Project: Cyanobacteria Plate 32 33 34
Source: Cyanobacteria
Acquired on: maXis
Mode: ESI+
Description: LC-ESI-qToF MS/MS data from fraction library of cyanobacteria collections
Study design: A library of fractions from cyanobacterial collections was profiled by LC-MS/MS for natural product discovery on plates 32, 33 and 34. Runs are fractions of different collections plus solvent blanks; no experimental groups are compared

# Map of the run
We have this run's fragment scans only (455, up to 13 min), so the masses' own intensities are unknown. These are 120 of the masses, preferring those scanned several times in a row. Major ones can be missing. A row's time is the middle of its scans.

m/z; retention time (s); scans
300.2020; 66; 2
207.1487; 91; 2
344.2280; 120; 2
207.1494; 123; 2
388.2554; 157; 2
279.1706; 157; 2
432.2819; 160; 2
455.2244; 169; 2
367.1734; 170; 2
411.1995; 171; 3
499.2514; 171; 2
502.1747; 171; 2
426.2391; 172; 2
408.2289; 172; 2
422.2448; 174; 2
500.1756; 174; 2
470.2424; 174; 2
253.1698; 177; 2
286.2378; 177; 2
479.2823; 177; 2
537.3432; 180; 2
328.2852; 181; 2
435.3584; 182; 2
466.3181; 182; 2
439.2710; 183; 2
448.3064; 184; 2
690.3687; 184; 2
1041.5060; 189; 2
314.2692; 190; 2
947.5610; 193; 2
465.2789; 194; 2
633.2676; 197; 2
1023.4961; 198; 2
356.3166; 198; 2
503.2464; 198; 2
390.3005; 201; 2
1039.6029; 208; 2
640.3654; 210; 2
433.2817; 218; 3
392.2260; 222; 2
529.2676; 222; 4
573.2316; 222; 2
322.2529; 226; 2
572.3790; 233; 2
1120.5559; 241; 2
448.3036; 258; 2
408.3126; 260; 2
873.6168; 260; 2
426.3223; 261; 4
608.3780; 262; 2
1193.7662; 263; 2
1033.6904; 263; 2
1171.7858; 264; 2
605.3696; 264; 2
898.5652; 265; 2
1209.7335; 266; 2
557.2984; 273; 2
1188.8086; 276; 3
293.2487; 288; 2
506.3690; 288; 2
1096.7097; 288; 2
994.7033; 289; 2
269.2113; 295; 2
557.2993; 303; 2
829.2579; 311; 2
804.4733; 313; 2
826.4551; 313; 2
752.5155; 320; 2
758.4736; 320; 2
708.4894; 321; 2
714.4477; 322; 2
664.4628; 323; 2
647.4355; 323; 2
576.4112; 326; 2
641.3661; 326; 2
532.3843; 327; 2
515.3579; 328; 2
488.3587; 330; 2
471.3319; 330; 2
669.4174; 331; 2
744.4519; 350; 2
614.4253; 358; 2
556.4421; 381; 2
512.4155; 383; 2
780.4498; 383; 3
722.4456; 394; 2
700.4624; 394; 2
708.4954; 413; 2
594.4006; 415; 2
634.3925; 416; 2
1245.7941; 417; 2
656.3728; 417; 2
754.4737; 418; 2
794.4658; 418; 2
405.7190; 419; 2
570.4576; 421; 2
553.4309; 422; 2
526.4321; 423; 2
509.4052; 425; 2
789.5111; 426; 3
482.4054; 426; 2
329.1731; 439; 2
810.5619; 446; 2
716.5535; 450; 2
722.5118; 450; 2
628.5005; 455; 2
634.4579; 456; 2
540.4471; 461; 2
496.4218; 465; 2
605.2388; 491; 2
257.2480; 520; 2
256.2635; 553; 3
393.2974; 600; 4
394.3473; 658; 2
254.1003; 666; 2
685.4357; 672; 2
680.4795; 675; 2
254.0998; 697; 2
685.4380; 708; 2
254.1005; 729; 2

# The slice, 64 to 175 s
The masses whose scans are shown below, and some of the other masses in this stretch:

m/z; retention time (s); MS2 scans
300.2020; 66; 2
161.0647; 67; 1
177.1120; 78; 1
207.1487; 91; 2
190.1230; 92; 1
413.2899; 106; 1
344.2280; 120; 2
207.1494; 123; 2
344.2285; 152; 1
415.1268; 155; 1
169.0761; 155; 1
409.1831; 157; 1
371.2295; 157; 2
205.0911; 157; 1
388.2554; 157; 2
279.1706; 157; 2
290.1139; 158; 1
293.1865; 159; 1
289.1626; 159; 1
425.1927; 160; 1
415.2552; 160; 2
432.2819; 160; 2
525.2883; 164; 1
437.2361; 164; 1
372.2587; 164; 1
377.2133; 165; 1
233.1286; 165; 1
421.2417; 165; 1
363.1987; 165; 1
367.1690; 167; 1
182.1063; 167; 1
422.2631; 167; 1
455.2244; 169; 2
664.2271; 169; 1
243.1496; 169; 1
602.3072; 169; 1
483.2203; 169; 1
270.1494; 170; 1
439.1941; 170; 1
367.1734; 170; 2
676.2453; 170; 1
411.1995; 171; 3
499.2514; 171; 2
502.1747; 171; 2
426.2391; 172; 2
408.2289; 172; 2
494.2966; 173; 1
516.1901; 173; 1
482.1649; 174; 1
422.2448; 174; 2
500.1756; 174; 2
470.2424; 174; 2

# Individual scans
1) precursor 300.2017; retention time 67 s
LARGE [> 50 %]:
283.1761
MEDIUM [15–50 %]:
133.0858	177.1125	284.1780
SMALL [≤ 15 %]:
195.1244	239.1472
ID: Hexaethylene glycol, OCCOCCOCCOCCOCCOCCO; C12H26O7, [M+NH4]+. No standard was run.
Annotated peaks: 283.1761: C12H27O7+; 239.1472: C10H23O6+ (*OCCOCCOCCOCCOCCO); 133.0858: C6H13O3+ (*CCOCCOCCO)
Structure candidates for C12H26O7 [M+NH4]+, most likely first: Hexaethylene glycol, OCCOCCOCCOCCOCCOCCO 0.95; other 0.05

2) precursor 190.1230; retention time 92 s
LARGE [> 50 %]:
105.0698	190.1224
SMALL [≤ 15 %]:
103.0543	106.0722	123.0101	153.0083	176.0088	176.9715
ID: Composition C12H16NO+; not identified further.
Annotated peaks: 190.1224: precursor; 105.0698: C8H9+; 103.0543: C8H7+

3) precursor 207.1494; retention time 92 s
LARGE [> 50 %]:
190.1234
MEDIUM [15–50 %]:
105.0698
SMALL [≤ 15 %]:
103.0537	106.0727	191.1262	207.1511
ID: [M+H]+ of C12H18N2O; best candidate, uncertain: 4-amino-N-(2-phenylethyl)butanamide, NCCCC(=O)NCCc1ccccc1.
Annotated peaks: 207.1511: precursor; 190.1234: C12H16NO+; 105.0698: C8H9+; 103.0537: C8H7+
Structure candidates for C12H18N2O [M+H]+, most likely first: 4-amino-N-(2-phenylethyl)butanamide, NCCCC(=O)NCCc1ccccc1 0.68; other 0.32

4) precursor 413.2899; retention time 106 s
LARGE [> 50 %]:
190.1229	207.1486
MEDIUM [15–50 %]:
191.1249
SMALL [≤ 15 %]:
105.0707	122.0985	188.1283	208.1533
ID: Composition C24H37N4O2+; not identified further.
Annotated peaks: 207.1486: C12H19N2O+; 190.1229: C12H16NO+; 105.0707: C8H9+

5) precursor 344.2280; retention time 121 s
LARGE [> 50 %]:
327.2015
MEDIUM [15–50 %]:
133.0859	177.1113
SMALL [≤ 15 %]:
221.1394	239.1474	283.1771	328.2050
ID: [M+NH4]+ of C14H30O8, probably heptaethylene glycol, OCCOCCOCCOCCOCCOCCOCCO.
Annotated peaks: 327.2015: C14H31O8+; 239.1474: C10H23O6+ (*OCCOCCOCCOCCOCCO); 177.1113: C8H17O4+ (*CCOCCOCCOCCO); 133.0859: C6H13O3+ (*CCOCCOCCO)
Structure candidates for C14H30O8 [M+NH4]+, most likely first: heptaethylene glycol, OCCOCCOCCOCCOCCOCCOCCO 0.72; other 0.28

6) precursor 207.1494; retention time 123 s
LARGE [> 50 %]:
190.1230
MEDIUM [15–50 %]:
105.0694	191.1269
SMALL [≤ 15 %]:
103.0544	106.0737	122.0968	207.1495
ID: [M+H]+ of C12H18N2O; best candidate, uncertain: 4-amino-N-(2-phenylethyl)butanamide, NCCCC(=O)NCCc1ccccc1.
Annotated peaks: 207.1495: precursor; 190.1230: C12H16NO+; 122.0968: C8H12N+; 105.0694: C8H9+; 103.0544: C8H7+
Structure candidates for C12H18N2O [M+H]+, most likely first: 4-amino-N-(2-phenylethyl)butanamide, NCCCC(=O)NCCc1ccccc1 0.68; other 0.32

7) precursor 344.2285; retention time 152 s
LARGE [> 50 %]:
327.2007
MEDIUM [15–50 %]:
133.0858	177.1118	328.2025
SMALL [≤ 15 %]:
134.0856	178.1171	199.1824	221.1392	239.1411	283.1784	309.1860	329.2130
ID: [M+NH4]+ of C14H30O8; best candidate, uncertain: heptaethylene glycol, OCCOCCOCCOCCOCCOCCOCCO. This spectrum alone may not be enough to confirm it.
Annotated peaks: 327.2007: C14H31O8+; 177.1118: C8H17O4+; 133.0858: C6H13O3+
Structure candidates for C14H30O8 [M+NH4]+, most likely first: heptaethylene glycol, OCCOCCOCCOCCOCCOCCOCCO 0.55; other 0.45

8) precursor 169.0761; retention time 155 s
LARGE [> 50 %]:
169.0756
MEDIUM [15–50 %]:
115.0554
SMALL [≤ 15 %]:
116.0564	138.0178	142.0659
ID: Composition C11H9N2+; not identified further. A better scan would help confirm this.

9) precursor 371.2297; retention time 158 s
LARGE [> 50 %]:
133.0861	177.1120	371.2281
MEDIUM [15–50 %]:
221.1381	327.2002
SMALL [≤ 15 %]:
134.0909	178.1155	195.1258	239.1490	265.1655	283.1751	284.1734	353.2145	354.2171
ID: Composition C16H35O9+; not identified further. Likely class: Organooxygen compounds.
Annotated peaks: 371.2281: precursor; 353.2145: C16H33O8+; 327.2002: C14H31O8+; 283.1751: C12H27O7+; 265.1655: C12H25O6+; 239.1490: C10H23O6+; 221.1381: C10H21O5+; 177.1120: C8H17O4+; 133.0861: C6H13O3+

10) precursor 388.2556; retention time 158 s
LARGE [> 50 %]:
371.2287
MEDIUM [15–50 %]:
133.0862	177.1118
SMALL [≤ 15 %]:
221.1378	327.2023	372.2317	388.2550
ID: [M+NH4]+ of C16H34O9, probably Octaethylene glycol, OCCOCCOCCOCCOCCOCCOCCOCCO.
Annotated peaks: 388.2550: precursor; 371.2287: C16H35O9+; 327.2023: C14H31O8+ (*OCCOCCOCCOCCOCCOCCOCCO); 177.1118: C8H17O4+ (*CCOCCOCCOCCO); 133.0862: C6H13O3+ (*CCOCCOCCO)
Structure candidates for C16H34O9 [M+NH4]+, most likely first: Octaethylene glycol, OCCOCCOCCOCCOCCOCCOCCOCCO 0.89; other 0.11

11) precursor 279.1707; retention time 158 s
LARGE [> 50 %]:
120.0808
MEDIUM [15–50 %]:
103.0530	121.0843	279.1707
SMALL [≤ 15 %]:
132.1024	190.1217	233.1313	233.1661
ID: Tentatively 2-[[(2S)-2-amino-3-phenylpropanoyl]amino]hexanoic acid, CCCCC(NC(=O)C(N)Cc1ccccc1)C(=O)O or a related isomer (C15H22N2O3, [M+H]+). Likely class: Carboxylic acids and derivatives.
Annotated peaks: 279.1707: precursor; 233.1661: C14H21N2O+; 190.1217: C12H16NO+; 132.1024: C6H14NO2+; 120.0808: C8H10N+

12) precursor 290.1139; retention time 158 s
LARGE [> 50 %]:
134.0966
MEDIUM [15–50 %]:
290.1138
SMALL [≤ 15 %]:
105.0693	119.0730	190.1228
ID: Formula candidates: C14H16N3O4+, score 0.86. The first would be C14H15N3O4 as [M+H]+. Under C14H16N3O4+: assigned product ions: 190.1228 C12H16NO+, 134.0966 C9H12N+, 105.0693 C8H9+.

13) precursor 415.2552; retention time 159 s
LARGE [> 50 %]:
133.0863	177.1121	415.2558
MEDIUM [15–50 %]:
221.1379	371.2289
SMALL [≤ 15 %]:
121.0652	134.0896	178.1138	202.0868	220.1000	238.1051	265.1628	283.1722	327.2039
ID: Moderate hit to Nonaethylene glycol, OCCOCCOCCOCCOCCOCCOCCOCCOCCO; C18H38O10 as [M+H]+. The formula is firmer than the structure. Compound class: Organic oxygen compounds > Organooxygen compounds.
Annotated peaks: 415.2558: precursor; 371.2289: C16H35O9+; 265.1628: C12H25O6+; 221.1379: C10H21O5+; 177.1121: C8H17O4+; 133.0863: C6H13O3+

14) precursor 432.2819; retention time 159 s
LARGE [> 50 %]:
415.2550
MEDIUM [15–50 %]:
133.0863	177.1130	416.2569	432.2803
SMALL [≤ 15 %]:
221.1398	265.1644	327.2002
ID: Elutes with scan 13, and together they fit one molecule, C18H38O10, as [M+H]+ there and [M+NH4]+ here. [M+NH4]+ of C18H38O10, probably Nonaethylene glycol, OCCOCCOCCOCCOCCOCCOCCOCCOCCO. Likely class: Organooxygen compounds.
Annotated peaks: 432.2803: precursor; 415.2550: C18H39O10+; 327.2002: C14H31O8+ (*OCCOCCOCCOCCOCCOCCOCCO); 177.1130: C8H17O4+ (*CCOCCOCCOCCO); 133.0863: C6H13O3+ (*CCOCCOCCO)
Structure candidates for C18H38O10 [M+NH4]+, most likely first: Nonaethylene glycol, OCCOCCOCCOCCOCCOCCOCCOCCOCCO 0.86; other 0.14

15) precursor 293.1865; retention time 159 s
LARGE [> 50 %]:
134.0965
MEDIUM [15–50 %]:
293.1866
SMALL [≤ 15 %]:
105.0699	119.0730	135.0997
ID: Ion C16H25N2O3+, likely [M+H]+ of C16H24N2O3; structure open.
Annotated peaks: 293.1866: precursor; 134.0965: C9H12N+; 105.0699: C8H9+

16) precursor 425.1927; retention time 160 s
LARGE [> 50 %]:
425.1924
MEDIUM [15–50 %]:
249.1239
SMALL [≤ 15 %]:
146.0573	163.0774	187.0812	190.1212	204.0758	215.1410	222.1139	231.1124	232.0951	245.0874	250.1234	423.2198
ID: Mass differences fit C8H13NO5 to 222.1139.

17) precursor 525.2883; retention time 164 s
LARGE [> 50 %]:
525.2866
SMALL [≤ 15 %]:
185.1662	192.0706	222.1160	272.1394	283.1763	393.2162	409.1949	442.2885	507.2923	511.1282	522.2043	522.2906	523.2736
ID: Composition C22H46NaO12+; not identified further. Another ion of the same compound would help confirm this.

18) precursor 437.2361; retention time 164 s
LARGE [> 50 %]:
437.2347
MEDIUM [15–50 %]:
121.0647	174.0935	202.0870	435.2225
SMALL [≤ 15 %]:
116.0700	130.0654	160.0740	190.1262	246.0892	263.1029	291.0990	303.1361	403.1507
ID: Elutes with scan 14, and the two masses fit one molecule, C18H38O10, as [M+NH4]+ there and [M+Na]+ here. That would make the ion C18H38NaO10+.

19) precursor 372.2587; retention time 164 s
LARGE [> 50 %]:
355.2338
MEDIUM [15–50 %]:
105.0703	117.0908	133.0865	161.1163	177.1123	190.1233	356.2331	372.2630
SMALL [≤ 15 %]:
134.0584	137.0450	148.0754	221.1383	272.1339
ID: By mass alone: 133.0865 C6H13O3+, 105.0703 C8H9+.

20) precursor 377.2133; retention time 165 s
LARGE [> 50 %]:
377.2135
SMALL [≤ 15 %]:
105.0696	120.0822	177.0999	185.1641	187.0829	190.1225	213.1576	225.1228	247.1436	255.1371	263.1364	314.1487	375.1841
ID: By mass alone: 105.0696 C8H9+.

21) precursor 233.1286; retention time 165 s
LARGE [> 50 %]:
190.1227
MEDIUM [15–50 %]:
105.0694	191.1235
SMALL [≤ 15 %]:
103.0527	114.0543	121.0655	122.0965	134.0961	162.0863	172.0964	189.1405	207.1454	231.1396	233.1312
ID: Tentative composition C13H17N2O2+. This spectrum alone may not be enough to confirm it.
Annotated peaks: 190.1227: C12H16NO+; 134.0961: C9H12N+; 122.0965: C8H12N+; 121.0655: C8H9O+; 114.0543: C5H8NO2+; 105.0694: C8H9+

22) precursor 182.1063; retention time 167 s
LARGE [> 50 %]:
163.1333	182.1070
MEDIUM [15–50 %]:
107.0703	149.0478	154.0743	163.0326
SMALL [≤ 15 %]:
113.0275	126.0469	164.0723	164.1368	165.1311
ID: Mass differences fit C2H4 to 154.0743.

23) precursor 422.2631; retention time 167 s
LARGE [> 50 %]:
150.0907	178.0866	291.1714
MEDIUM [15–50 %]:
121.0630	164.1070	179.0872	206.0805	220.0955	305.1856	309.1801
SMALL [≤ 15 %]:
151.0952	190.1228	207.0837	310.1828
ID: Unassigned.

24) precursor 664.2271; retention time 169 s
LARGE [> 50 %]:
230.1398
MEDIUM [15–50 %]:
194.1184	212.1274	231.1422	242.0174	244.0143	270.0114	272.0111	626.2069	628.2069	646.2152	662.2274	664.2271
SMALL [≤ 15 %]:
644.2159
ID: Mass differences fit H2O to 646.2152, 2 H2O to 628.2069.

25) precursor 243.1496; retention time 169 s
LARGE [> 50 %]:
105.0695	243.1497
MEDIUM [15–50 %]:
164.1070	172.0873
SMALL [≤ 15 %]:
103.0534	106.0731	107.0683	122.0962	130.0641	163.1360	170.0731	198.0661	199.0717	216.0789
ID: Ion C15H19N2O+, likely [M+H]+ of C15H18N2O; structure open.
Annotated peaks: 243.1497: precursor; 172.0873: C12H12O+•; 170.0731: C12H10O+•; 164.1070: C10H14NO+; 130.0641: C9H8N+; 122.0962: C8H12N+; 105.0695: C8H9+; 103.0534: C8H7+

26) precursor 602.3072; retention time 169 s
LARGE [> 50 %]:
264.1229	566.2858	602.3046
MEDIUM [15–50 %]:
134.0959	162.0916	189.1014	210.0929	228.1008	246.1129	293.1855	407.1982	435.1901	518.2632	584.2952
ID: Best formula C30H38F3N7O3 as [M+H]+; not identified further.
Annotated peaks: 602.3046: precursor; 584.2952: C30H37F3N7O2+; 566.2858: C30H35F3N7O+; 518.2632: C28H35F3N3O3+; 293.1855: C16H25N2O3+; 189.1014: C11H13N2O+; 134.0959: C9H12N+

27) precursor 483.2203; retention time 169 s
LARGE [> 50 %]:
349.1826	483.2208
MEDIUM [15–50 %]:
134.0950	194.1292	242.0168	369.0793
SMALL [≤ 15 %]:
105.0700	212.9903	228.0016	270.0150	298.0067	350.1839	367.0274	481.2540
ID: By mass alone: 105.0700 C8H9+.

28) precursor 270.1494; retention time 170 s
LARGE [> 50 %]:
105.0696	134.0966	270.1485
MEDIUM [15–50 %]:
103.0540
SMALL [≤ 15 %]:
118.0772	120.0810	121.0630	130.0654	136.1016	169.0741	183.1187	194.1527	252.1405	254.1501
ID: Ion C17H20NO2+, likely [M+H]+ of C17H19NO2; structure open.
Annotated peaks: 270.1485: precursor; 134.0966: C9H12N+; 130.0654: C9H8N+; 120.0810: C8H10N+; 105.0696: C8H9+; 103.0540: C8H7+
Structure candidates for C17H19NO2 [M+H]+, most likely first: 2-hydroxy-3-phenyl-N-(2-phenylethyl)propanamide, O=C(NCCc1ccccc1)C(O)Cc1ccccc1 (in silico) 0.07; 4-[2-(3-phenylprop-2-enylamino)ethyl]benzene-1,2-diol, Oc1ccc(CCNCC=Cc2ccccc2)cc1O 0.05; 3-phenyl-2-(2-phenylethylamino)propanoic acid, O=C(O)C(Cc1ccccc1)NCCc1ccccc1 0.04; other 0.84

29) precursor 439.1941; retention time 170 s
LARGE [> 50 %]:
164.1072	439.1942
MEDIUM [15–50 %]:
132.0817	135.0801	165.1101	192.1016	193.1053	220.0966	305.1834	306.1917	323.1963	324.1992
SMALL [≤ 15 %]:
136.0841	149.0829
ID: By mass alone: 132.0817 C9H10N+.

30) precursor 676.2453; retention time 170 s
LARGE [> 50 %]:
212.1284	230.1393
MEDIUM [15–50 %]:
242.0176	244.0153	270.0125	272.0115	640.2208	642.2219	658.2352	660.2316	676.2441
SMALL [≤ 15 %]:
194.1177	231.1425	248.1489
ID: Mass differences fit H2O to 658.2352, 2 H2O to 640.2208.

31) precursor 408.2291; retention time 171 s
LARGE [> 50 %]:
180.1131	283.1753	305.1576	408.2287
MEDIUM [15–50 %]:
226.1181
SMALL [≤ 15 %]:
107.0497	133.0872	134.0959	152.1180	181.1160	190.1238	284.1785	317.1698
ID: Composition C24H30N3O3+; not identified further. Another ion of the same compound would help confirm this.

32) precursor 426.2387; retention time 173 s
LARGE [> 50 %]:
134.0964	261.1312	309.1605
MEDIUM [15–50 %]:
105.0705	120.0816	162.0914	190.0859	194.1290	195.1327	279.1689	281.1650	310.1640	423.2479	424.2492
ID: Ion C24H32N3O4+, likely [M+H]+ of C24H31N3O4; structure open. Likely class: Carboxylic acids and derivatives.
Annotated peaks: 309.1605: C19H21N2O2+; 281.1650: C18H21N2O+; 279.1689: C15H23N2O3+; 195.1327: C7H19N2O4+; 194.1290: C10H16N3O+; 190.0859: C11H12NO2+; 162.0914: C10H12NO+; 134.0964: C9H12N+; 120.0816: C8H10N+; 105.0705: C8H9+
Structure candidates for C24H31N3O4 [M+H]+, most likely first: CC(C)C(NC(=O)C(Cc1ccccc1)N(C)C(=O)C(N)Cc1ccccc1)C(=O)O (in silico) 0.18; other 0.82

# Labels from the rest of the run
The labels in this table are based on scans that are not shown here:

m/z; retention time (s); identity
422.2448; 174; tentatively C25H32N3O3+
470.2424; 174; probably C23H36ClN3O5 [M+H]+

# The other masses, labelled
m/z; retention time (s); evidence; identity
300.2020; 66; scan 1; Hexaethylene glycol, C12H26O7 [M+NH4]+, usually a lab contaminant
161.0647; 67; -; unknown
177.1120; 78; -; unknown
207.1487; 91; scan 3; tentatively 4-amino-N-(2-phenylethyl)butanamide, C12H18N2O [M+H]+
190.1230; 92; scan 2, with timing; probably [M+H-NH3]+ of the molecule that gives 207.1487 (tentatively 4-amino-N-(2-phenylethyl)butanamide)
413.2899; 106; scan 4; C24H37N4O2+
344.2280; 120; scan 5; likely heptaethylene glycol, C14H30O8 [M+NH4]+, usually a lab contaminant
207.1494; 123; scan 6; tentatively 4-amino-N-(2-phenylethyl)butanamide, C12H18N2O [M+H]+
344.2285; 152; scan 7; tentatively heptaethylene glycol, C14H30O8 [M+NH4]+, usually a lab contaminant
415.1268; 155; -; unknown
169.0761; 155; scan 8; probably C11H9N2+
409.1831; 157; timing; probably [M+K]+ of the molecule that gives 388.2554 (likely Octaethylene glycol), usually a lab contaminant
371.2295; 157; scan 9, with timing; probably [M+H]+ of the molecule that gives 388.2554 (likely Octaethylene glycol), usually a lab contaminant
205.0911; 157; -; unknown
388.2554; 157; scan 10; likely Octaethylene glycol, C16H34O9 [M+NH4]+, usually a lab contaminant
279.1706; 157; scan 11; tentatively 2-[[(2S)-2-amino-3-phenylpropanoyl]amino]hexanoic acid or an isomer, C15H22N2O3 [M+H]+
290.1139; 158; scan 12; unknown
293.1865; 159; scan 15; probably C16H24N2O3 [M+H]+
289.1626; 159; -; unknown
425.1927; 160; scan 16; unknown
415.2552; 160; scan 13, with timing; probably [M+H]+ of the molecule that gives 432.2819 (likely Nonaethylene glycol), usually a lab contaminant
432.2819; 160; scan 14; likely Nonaethylene glycol, C18H38O10 [M+NH4]+, usually a lab contaminant
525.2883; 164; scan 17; probably C22H46NaO12+
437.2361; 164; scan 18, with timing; probably [M+Na]+ of the molecule that gives 432.2819 (likely Nonaethylene glycol), usually a lab contaminant
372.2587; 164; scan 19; unknown
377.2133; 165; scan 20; unknown
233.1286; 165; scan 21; tentatively C13H17N2O2+
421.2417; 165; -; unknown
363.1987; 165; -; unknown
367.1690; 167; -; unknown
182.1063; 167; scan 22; unknown
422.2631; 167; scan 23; unknown
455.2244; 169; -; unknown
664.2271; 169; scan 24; unknown
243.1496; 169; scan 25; probably C15H18N2O [M+H]+
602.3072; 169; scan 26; probably C30H38F3N7O3 [M+H]+
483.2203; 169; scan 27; unknown
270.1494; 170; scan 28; probably C17H19NO2 [M+H]+
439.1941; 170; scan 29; unknown
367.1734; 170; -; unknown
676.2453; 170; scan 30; unknown
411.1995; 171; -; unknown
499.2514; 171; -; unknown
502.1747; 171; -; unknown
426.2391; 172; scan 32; probably C24H31N3O4 [M+H]+
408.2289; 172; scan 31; probably C24H30N3O3+
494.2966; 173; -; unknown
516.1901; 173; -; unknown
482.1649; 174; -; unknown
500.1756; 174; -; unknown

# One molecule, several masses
- At 91 s, 2 masses probably come from one molecule, tentatively 4-amino-N-(2-phenylethyl)butanamide (C12H18N2O): 207.1487 [M+H]+ and 190.1230 [M+H-NH3]+.
- At 157 s, 3 masses probably come from one molecule, likely Octaethylene glycol (C16H34O9), usually a lab contaminant: 388.2554 [M+NH4]+, 371.2295 [M+H]+ and 409.1831 [M+K]+.
- At 160 s, 3 masses probably come from one molecule, likely Nonaethylene glycol (C18H38O10), usually a lab contaminant: 432.2819 [M+NH4]+, 415.2552 [M+H]+ and 437.2361 [M+Na]+.